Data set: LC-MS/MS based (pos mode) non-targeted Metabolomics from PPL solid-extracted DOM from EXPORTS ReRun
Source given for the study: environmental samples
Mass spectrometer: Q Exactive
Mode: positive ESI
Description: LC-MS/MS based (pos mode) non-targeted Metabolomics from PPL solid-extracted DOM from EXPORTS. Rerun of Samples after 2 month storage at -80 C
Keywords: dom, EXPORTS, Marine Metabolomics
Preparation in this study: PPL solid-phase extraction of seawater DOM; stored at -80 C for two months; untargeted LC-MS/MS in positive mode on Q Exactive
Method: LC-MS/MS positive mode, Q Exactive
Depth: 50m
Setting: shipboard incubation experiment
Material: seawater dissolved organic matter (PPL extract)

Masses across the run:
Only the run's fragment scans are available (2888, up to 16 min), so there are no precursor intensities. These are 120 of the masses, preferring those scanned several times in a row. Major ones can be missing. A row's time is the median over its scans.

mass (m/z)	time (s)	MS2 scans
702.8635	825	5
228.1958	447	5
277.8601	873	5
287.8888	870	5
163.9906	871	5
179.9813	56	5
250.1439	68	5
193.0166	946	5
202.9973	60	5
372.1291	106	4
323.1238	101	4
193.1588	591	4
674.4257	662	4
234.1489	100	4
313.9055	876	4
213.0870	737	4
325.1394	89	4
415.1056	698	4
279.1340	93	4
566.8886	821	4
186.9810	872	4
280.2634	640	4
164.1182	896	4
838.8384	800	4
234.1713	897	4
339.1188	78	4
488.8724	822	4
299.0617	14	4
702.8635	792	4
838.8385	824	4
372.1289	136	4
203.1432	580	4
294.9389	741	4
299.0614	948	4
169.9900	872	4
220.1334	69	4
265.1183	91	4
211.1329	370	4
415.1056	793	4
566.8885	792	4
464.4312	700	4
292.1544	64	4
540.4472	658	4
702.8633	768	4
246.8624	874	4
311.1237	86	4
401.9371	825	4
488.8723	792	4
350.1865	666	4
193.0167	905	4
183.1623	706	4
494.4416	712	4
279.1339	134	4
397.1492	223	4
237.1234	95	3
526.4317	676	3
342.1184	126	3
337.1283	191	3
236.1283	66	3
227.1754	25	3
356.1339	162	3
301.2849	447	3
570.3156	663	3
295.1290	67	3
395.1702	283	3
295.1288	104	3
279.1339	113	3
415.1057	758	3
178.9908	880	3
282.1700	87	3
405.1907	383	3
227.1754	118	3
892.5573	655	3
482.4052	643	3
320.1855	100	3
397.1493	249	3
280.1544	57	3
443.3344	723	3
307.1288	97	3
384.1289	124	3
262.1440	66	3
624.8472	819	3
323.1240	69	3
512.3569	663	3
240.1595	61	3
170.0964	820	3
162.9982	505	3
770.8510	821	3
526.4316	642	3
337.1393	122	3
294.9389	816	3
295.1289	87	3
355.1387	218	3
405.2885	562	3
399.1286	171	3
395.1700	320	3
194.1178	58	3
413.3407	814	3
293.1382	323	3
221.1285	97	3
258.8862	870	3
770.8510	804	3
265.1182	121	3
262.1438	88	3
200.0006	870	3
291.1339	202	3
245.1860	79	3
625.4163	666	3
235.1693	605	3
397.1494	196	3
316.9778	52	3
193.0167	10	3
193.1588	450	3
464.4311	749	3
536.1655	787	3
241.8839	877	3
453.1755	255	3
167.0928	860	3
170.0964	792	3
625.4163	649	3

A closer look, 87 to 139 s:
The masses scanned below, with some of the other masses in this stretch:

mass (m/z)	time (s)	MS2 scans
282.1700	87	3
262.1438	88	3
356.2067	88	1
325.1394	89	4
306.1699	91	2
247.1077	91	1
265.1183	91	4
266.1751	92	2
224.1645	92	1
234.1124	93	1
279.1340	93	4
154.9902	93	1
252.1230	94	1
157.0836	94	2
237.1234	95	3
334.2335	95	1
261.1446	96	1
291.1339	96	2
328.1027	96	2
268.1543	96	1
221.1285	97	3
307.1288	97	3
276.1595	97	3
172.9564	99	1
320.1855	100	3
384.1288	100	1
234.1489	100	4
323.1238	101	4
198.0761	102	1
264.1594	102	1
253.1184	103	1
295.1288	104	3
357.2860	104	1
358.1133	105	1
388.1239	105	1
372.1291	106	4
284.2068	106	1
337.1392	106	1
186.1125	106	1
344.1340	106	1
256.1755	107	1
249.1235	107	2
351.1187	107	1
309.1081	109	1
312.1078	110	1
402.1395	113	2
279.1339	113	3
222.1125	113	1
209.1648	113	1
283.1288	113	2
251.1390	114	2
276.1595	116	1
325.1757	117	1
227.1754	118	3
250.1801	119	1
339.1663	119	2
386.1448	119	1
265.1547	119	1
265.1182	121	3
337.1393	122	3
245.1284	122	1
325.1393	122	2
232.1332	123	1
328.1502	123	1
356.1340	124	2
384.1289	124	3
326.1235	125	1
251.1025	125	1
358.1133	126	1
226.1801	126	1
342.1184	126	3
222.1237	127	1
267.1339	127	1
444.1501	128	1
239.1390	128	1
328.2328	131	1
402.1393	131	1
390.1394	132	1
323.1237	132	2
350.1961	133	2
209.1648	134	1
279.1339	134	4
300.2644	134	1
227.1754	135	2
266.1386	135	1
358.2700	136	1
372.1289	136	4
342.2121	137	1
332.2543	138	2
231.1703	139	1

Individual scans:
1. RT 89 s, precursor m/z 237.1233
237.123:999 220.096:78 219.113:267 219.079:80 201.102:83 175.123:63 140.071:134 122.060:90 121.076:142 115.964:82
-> Ion formula C12H17N2O3+; adduct and structure open.
Peaks:
  m/z 121.076 C7H9N2+
  m/z 122.060 C7H8NO+
  m/z 140.071 C7H10NO2+
  m/z 175.123 C11H15N2+
  m/z 201.102 C12H13N2O+
  m/z 219.113 C12H15N2O2+
  m/z 237.123 precursor

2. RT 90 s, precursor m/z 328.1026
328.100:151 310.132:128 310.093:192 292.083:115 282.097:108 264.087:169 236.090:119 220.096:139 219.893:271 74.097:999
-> Likely formula C14H17NO8 ([M+H]+, ion C14H18NO8+).
Peaks:
  m/z 74.097 C4H12N+
  m/z 264.087 C13H14NO5+
  m/z 292.083 C14H14NO6+
  m/z 310.093 C14H16NO7+
  m/z 328.100 precursor

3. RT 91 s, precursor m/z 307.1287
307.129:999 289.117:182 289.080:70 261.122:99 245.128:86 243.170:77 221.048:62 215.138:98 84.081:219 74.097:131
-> Best ion formula, uncertain: C15H19N2O5+.

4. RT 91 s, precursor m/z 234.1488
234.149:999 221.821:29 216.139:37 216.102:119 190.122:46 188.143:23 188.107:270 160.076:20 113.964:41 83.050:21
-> Ion formula C14H20NO2+; adduct and structure open. This scan alone may not settle the call.
Peaks:
  m/z 83.050 C5H7O+
  m/z 160.076 C10H10NO+
  m/z 188.107 C12H14NO+
  m/z 216.139 C14H18NO+
  m/z 234.149 precursor

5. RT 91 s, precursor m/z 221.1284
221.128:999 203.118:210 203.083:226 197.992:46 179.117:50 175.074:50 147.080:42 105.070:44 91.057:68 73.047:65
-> Best ion formula, uncertain: C12H17N2O2+. This scan alone may not settle the call.

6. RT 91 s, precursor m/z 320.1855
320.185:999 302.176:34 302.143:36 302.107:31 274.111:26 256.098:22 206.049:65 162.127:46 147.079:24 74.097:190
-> Best ion formula, uncertain: C18H26NO4+.

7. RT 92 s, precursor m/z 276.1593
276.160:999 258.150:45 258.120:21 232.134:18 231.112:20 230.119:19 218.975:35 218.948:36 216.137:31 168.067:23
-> Likely formula C16H21NO3 ([M+H]+, ion C16H22NO3+).

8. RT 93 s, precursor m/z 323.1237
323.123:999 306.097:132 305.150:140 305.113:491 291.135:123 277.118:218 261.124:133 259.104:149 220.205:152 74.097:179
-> Precursor loses CH2O2 to 277.118. By mass alone: 74.097 C4H12N+.

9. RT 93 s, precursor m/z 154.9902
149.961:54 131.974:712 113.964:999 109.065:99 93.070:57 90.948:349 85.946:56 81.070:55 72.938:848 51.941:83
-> Likely inorganic or metal-containing ion.

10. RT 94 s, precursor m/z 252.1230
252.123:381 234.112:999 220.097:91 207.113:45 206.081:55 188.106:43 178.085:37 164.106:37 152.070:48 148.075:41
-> Ion formula C13H18NO4+; adduct and structure open. This ion alone may not settle the call.
Peaks:
  m/z 206.081 C11H12NO3+
  m/z 220.097 C12H14NO3+
  m/z 234.112 C13H16NO3+
  m/z 252.123 precursor

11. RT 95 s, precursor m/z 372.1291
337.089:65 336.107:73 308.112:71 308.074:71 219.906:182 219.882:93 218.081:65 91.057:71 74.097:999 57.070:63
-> Best ion formula, uncertain: C16H22NO9+. This scan alone may not settle the call.
Peaks:
  m/z 57.070 C4H9+
  m/z 74.097 C4H12N+

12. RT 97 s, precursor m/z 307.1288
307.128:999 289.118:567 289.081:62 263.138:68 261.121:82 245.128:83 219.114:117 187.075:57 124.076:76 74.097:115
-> Ion formula C15H19N2O5+; adduct and structure open.
Peaks:
  m/z 74.097 C4H12N+
  m/z 124.076 C7H10NO+
  m/z 187.075 C12H11O2+
  m/z 219.114 C12H15N2O2+
  m/z 245.128 C14H17N2O2+
  m/z 289.118 C15H17N2O4+
  m/z 307.128 precursor

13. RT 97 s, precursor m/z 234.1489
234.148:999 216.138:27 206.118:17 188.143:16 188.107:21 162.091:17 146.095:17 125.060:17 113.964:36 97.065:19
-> Ion formula C14H20NO2+; adduct and structure open.

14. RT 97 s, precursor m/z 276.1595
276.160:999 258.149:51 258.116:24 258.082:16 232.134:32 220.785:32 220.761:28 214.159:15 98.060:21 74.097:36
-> Ion formula C16H22NO3+; adduct and structure open.
Peaks:
  m/z 74.097 C4H12N+
  m/z 98.060 C5H8NO+
  m/z 214.159 C15H20N+
  m/z 232.134 C14H18NO2+
  m/z 258.149 C16H20NO2+
  m/z 276.160 precursor
Chance of each structure for C16H21NO3 [M+H]+:
  Annotine, CC12CC34C5CCCN3CC=CC4(O)C1CC5OC2=O 0.14
  something else 0.86

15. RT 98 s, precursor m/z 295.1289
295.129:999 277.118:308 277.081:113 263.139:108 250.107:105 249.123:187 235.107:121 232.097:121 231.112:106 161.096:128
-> Likely formula C14H18N2O5 ([M+H]+, ion C14H19N2O5+).

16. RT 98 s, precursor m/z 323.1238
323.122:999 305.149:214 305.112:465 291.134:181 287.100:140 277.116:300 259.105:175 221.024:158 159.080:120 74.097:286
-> By mass alone: 74.097 C4H12N+.

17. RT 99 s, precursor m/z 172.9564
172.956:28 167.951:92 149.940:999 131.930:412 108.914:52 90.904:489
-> Likely inorganic or metal-containing ion.

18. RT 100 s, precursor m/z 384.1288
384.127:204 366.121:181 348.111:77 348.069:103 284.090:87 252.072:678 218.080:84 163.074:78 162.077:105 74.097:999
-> Best ion formula, uncertain: C17H22NO9+. This scan alone may not settle the call.
Peaks:
  m/z 74.097 C4H12N+
  m/z 162.077 C6H12NO4+
  m/z 252.072 C8H14NO8+
  m/z 366.121 C17H20NO8+
  m/z 384.127 precursor

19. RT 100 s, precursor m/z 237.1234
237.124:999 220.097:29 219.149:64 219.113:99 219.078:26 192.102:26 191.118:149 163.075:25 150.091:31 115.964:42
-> Likely formula C12H16N2O3 ([M+H]+, ion C12H17N2O3+).
Peaks:
  m/z 150.091 C9H12NO+
  m/z 163.075 C10H11O2+
  m/z 191.118 C11H15N2O+
  m/z 192.102 C11H14NO2+
  m/z 219.113 C12H15N2O2+
  m/z 220.097 C12H14NO3+
  m/z 237.124 precursor
Chance of each structure for C12H16N2O3 [M+H]+:
  Cyclobarbital, CCC1(C2=CCCCC2)C(=O)NC(=O)NC1=O 0.35
  something else 0.65

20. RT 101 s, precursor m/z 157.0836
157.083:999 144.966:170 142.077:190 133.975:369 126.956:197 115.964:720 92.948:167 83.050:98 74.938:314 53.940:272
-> By mass alone: 83.050 C5H7O+.

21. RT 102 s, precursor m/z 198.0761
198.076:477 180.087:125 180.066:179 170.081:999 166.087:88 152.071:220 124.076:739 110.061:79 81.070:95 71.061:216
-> Ion formula C9H12NO4+; adduct and structure open.
Peaks:
  m/z 81.070 C6H9+
  m/z 110.061 C6H8NO+
  m/z 124.076 C7H10NO+
  m/z 152.071 C8H10NO2+
  m/z 170.081 C8H12NO3+
  m/z 180.066 C9H10NO3+
  m/z 198.076 precursor

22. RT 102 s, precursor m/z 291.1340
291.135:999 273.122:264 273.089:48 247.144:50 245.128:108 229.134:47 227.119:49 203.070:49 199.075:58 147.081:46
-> Best ion formula, uncertain: C15H19N2O4+.

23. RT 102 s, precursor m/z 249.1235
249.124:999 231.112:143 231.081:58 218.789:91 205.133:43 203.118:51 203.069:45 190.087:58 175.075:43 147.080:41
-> Best ion formula, uncertain: C13H17N2O3+.
Peaks:
  m/z 147.080 C10H11O+
  m/z 175.075 C11H11O2+
  m/z 190.087 C11H12NO2+
  m/z 203.118 C12H15N2O+
  m/z 205.133 C12H17N2O+
  m/z 249.124 precursor

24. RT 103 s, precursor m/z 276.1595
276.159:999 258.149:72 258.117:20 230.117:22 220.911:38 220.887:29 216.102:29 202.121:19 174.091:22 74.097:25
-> Ion formula C16H22NO3+; adduct and structure open.

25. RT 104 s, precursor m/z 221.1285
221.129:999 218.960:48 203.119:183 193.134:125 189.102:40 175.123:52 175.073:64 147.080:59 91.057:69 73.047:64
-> Ion formula C12H17N2O2+; adduct and structure open.
Peaks:
  m/z 147.080 C10H11O+
  m/z 175.123 C11H15N2+
  m/z 193.134 C11H17N2O+
  m/z 203.119 C12H15N2O+
  m/z 221.129 precursor

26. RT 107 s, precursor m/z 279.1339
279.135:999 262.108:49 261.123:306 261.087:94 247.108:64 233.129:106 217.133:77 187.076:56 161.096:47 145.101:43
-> Ion formula C14H19N2O4+; adduct and structure open.
Peaks:
  m/z 145.101 C11H13+
  m/z 161.096 C11H13O+
  m/z 187.076 C12H11O2+
  m/z 217.133 C13H17N2O+
  m/z 233.129 C13H17N2O2+
  m/z 247.108 C13H15N2O3+
  m/z 261.123 C14H17N2O3+
  m/z 262.108 C14H16NO4+
  m/z 279.135 precursor

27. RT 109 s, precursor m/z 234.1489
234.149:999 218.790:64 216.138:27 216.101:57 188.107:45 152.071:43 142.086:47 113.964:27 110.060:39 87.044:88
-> Ion formula C14H20NO2+; adduct and structure open.
Peaks:
  m/z 87.044 C4H7O2+
  m/z 110.060 C6H8NO+
  m/z 142.086 C7H12NO2+
  m/z 152.071 C8H10NO2+
  m/z 188.107 C12H14NO+
  m/z 216.138 C14H18NO+
  m/z 234.149 precursor

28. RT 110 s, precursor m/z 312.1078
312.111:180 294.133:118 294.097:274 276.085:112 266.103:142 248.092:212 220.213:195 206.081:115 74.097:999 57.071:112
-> Ion formula C14H18NO7+; adduct and structure open.
Peaks:
  m/z 57.071 C4H9+
  m/z 74.097 C4H12N+
  m/z 206.081 C11H12NO3+
  m/z 248.092 C13H14NO4+
  m/z 266.103 C13H16NO5+
  m/z 312.111 precursor

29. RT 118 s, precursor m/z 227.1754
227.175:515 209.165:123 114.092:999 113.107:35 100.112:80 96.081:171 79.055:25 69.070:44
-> Ion formula C12H23N2O2+; adduct and structure open.
Peaks:
  m/z 69.070 C5H9+
  m/z 96.081 C6H10N+
  m/z 100.112 C6H14N+
  m/z 114.092 C6H12NO+
  m/z 209.165 C12H21N2O+
  m/z 227.175 precursor

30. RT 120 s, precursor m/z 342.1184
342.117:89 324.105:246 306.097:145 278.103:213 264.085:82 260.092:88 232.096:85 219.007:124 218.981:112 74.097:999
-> Likely formula C15H19NO8 ([M+H]+, ion C15H20NO8+).
Peaks:
  m/z 74.097 C4H12N+
  m/z 260.092 C14H14NO4+
  m/z 278.103 C14H16NO5+
  m/z 342.117 precursor

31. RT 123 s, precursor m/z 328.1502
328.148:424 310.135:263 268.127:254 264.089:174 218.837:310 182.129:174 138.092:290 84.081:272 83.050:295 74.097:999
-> Best ion formula, uncertain: C14H22N3O6+. This ion alone may not settle the call.
Peaks:
  m/z 74.097 C4H12N+
  m/z 83.050 C5H7O+
  m/z 84.081 C5H10N+
  m/z 138.092 C8H12NO+
  m/z 182.129 C9H16N3O+
  m/z 328.148 precursor

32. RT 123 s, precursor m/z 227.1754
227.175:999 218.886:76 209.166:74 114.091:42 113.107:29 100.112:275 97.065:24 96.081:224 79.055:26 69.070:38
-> Ion formula C12H23N2O2+; adduct and structure open.
Peaks:
  m/z 69.070 C5H9+
  m/z 79.055 C6H7+
  m/z 96.081 C6H10N+
  m/z 97.065 C6H9O+
  m/z 100.112 C6H14N+
  m/z 113.107 C6H13N2+
  m/z 114.091 C6H12NO+
  m/z 209.166 C12H21N2O+
  m/z 227.175 precursor

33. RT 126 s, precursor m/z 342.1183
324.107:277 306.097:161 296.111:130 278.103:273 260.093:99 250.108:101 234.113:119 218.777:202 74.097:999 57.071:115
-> Ion formula C15H20NO8+; adduct and structure open.
Peaks:
  m/z 57.071 C4H9+
  m/z 74.097 C4H12N+
  m/z 234.113 C13H16NO3+
  m/z 250.108 C13H16NO4+
  m/z 260.093 C14H14NO4+
  m/z 278.103 C14H16NO5+
  m/z 306.097 C15H16NO6+

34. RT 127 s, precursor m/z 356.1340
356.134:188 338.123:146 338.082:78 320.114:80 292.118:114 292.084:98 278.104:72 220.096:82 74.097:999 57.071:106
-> Ion formula C16H22NO8+; adduct and structure open.
Peaks:
  m/z 57.071 C4H9+
  m/z 74.097 C4H12N+
  m/z 278.104 C14H16NO5+
  m/z 292.118 C15H18NO5+
  m/z 320.114 C16H18NO6+
  m/z 356.134 precursor

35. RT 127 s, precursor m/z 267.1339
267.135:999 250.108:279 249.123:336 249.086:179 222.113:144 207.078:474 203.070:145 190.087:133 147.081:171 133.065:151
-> Best ion formula, uncertain: C13H19N2O4+.
Peaks:
  m/z 133.065 C9H9O+
  m/z 147.081 C10H11O+
  m/z 190.087 C11H12NO2+
  m/z 203.070 C12H11O3+
  m/z 207.078 C10H11N2O3+
  m/z 222.113 C12H16NO3+
  m/z 249.123 C13H17N2O3+
  m/z 250.108 C13H16NO4+
  m/z 267.135 precursor

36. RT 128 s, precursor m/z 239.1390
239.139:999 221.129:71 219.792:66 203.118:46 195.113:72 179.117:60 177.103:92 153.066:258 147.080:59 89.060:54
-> Ion formula C12H19N2O3+; adduct and structure open.
Peaks:
  m/z 147.080 C10H11O+
  m/z 153.066 C7H9N2O2+
  m/z 177.103 C10H13N2O+
  m/z 195.113 C10H15N2O2+
  m/z 203.118 C12H15N2O+
  m/z 221.129 C12H17N2O2+
  m/z 239.139 precursor

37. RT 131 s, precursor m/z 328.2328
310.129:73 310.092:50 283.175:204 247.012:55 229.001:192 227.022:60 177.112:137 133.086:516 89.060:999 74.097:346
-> Ion formula C14H34NO7+; adduct and structure open.
Peaks:
  m/z 89.060 C4H9O2+
  m/z 133.086 C6H13O3+
  m/z 177.112 C8H17O4+

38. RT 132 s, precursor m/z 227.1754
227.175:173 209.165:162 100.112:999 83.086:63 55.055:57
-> Ion formula C12H23N2O2+; adduct and structure open.
Peaks:
  m/z 55.055 C4H7+
  m/z 83.086 C6H11+
  m/z 100.112 C6H14N+
  m/z 209.165 C12H21N2O+
  m/z 227.175 precursor

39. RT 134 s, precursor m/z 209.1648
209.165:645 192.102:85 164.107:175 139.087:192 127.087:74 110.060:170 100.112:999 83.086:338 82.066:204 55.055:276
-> Ion formula C12H21N2O+; adduct and structure open.
Peaks:
  m/z 55.055 C4H7+
  m/z 82.066 C5H8N+
  m/z 83.086 C6H11+
  m/z 100.112 C6H14N+
  m/z 110.060 C6H8NO+
  m/z 127.087 C6H11N2O+
  m/z 139.087 C7H11N2O+
  m/z 164.107 C10H14NO+
  m/z 209.165 precursor

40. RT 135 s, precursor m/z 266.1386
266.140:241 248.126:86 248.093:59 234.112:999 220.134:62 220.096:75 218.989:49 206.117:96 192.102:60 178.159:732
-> Ion formula C14H20NO4+; adduct and structure open.
Peaks:
  m/z 178.159 C12H20N+
  m/z 192.102 C11H14NO2+
  m/z 220.134 C13H18NO2+
  m/z 234.112 C13H16NO3+
  m/z 266.140 precursor

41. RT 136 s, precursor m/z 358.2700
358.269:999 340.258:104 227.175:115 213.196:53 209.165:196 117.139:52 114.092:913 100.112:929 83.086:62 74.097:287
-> Likely formula C18H35N3O4 ([M+H]+, ion C18H36N3O4+).
Peaks:
  m/z 74.097 C4H12N+
  m/z 83.086 C6H11+
  m/z 100.112 C6H14N+
  m/z 114.092 C6H12NO+
  m/z 117.139 C6H17N2+
  m/z 209.165 C12H21N2O+
  m/z 213.196 C12H25N2O+
  m/z 227.175 C12H23N2O2+
  m/z 358.269 precursor
Chance of each structure for C18H35N3O4 [M+H]+:
  6-[6-(6-aminohexanoylamino)hexanoylamino]hexanoic acid, NCCCCCC(=O)NCCCCCC(=O)NCCCCCC(=O)O 0.48
  NCCCCCCNC(=O)CCCCC(=O)NCCCCCC(=O)O (in silico) 0.06
  something else 0.46

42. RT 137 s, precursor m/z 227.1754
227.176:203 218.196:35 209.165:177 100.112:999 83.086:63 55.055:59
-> Ion formula C12H23N2O2+; adduct and structure open.
Peaks:
  m/z 55.055 C4H7+
  m/z 83.086 C6H11+
  m/z 100.112 C6H14N+
  m/z 209.165 C12H21N2O+
  m/z 227.176 precursor

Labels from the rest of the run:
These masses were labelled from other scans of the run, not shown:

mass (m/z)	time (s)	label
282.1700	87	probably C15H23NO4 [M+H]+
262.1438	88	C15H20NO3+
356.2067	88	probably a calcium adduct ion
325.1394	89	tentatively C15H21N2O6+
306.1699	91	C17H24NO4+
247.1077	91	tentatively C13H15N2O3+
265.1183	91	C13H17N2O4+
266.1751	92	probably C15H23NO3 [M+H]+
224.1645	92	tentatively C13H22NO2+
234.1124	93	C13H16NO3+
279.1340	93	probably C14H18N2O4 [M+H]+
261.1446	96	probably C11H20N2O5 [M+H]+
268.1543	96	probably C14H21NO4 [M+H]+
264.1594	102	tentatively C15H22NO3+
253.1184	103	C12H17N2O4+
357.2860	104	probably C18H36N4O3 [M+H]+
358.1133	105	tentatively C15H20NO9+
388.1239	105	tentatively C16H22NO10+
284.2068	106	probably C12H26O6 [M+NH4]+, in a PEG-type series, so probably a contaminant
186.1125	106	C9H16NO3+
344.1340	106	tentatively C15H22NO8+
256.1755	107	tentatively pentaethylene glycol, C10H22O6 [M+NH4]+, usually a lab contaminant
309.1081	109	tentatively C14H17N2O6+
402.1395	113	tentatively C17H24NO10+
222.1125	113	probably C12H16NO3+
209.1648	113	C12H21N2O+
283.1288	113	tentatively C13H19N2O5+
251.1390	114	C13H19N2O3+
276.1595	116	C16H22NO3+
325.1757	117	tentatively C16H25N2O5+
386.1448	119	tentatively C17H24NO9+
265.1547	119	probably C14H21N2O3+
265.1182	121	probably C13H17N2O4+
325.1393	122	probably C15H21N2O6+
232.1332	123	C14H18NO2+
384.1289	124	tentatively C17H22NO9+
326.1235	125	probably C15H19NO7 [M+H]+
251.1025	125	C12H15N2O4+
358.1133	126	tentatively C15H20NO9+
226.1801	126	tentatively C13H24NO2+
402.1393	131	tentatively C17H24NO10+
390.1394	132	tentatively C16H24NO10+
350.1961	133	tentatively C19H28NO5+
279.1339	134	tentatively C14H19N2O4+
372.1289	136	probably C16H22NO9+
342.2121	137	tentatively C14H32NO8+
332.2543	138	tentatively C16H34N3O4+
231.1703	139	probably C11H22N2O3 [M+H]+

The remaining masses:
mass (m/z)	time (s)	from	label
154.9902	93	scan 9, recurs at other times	probably an inorganic or metal-containing ion (perhaps background, or a peak's tail)
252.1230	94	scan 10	probably C13H18NO4+
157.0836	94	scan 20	not assigned
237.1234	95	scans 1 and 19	probably C12H16N2O3 [M+H]+
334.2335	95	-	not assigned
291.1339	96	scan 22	tentatively C15H19N2O4+
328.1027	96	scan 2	probably C14H17NO8 [M+H]+
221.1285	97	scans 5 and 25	tentatively C12H17N2O2+
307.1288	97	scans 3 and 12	tentatively C15H19N2O5+
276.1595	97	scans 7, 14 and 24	probably C16H21NO3 [M+H]+
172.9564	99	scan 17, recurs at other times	probably an inorganic or metal-containing ion (perhaps background, or a peak's tail)
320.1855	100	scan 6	tentatively C18H26NO4+
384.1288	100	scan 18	tentatively C17H22NO9+
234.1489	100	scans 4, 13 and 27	probably C14H20NO2+
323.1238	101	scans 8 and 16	not assigned
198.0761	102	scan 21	C9H12NO4+
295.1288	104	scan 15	probably C14H18N2O5 [M+H]+
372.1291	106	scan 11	tentatively C16H22NO9+
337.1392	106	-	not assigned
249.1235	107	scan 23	tentatively C13H17N2O3+
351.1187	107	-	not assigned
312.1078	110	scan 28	C14H18NO7+
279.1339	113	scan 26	C14H19N2O4+
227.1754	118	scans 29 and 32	C12H23N2O2+
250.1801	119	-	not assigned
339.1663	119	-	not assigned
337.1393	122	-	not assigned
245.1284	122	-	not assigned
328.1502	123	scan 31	tentatively C14H22N3O6+
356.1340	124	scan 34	C16H22NO8+
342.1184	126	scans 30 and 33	probably C15H19NO8 [M+H]+
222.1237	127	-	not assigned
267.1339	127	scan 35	tentatively C13H19N2O4+
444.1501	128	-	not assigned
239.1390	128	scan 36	C12H19N2O3+
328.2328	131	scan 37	C14H34NO7+, in a PEG-type series, so probably a contaminant
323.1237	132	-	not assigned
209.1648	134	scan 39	C12H21N2O+
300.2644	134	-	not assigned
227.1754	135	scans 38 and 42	C12H23N2O2+
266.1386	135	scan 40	C14H20NO4+
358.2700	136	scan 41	probably C18H35N3O4 [M+H]+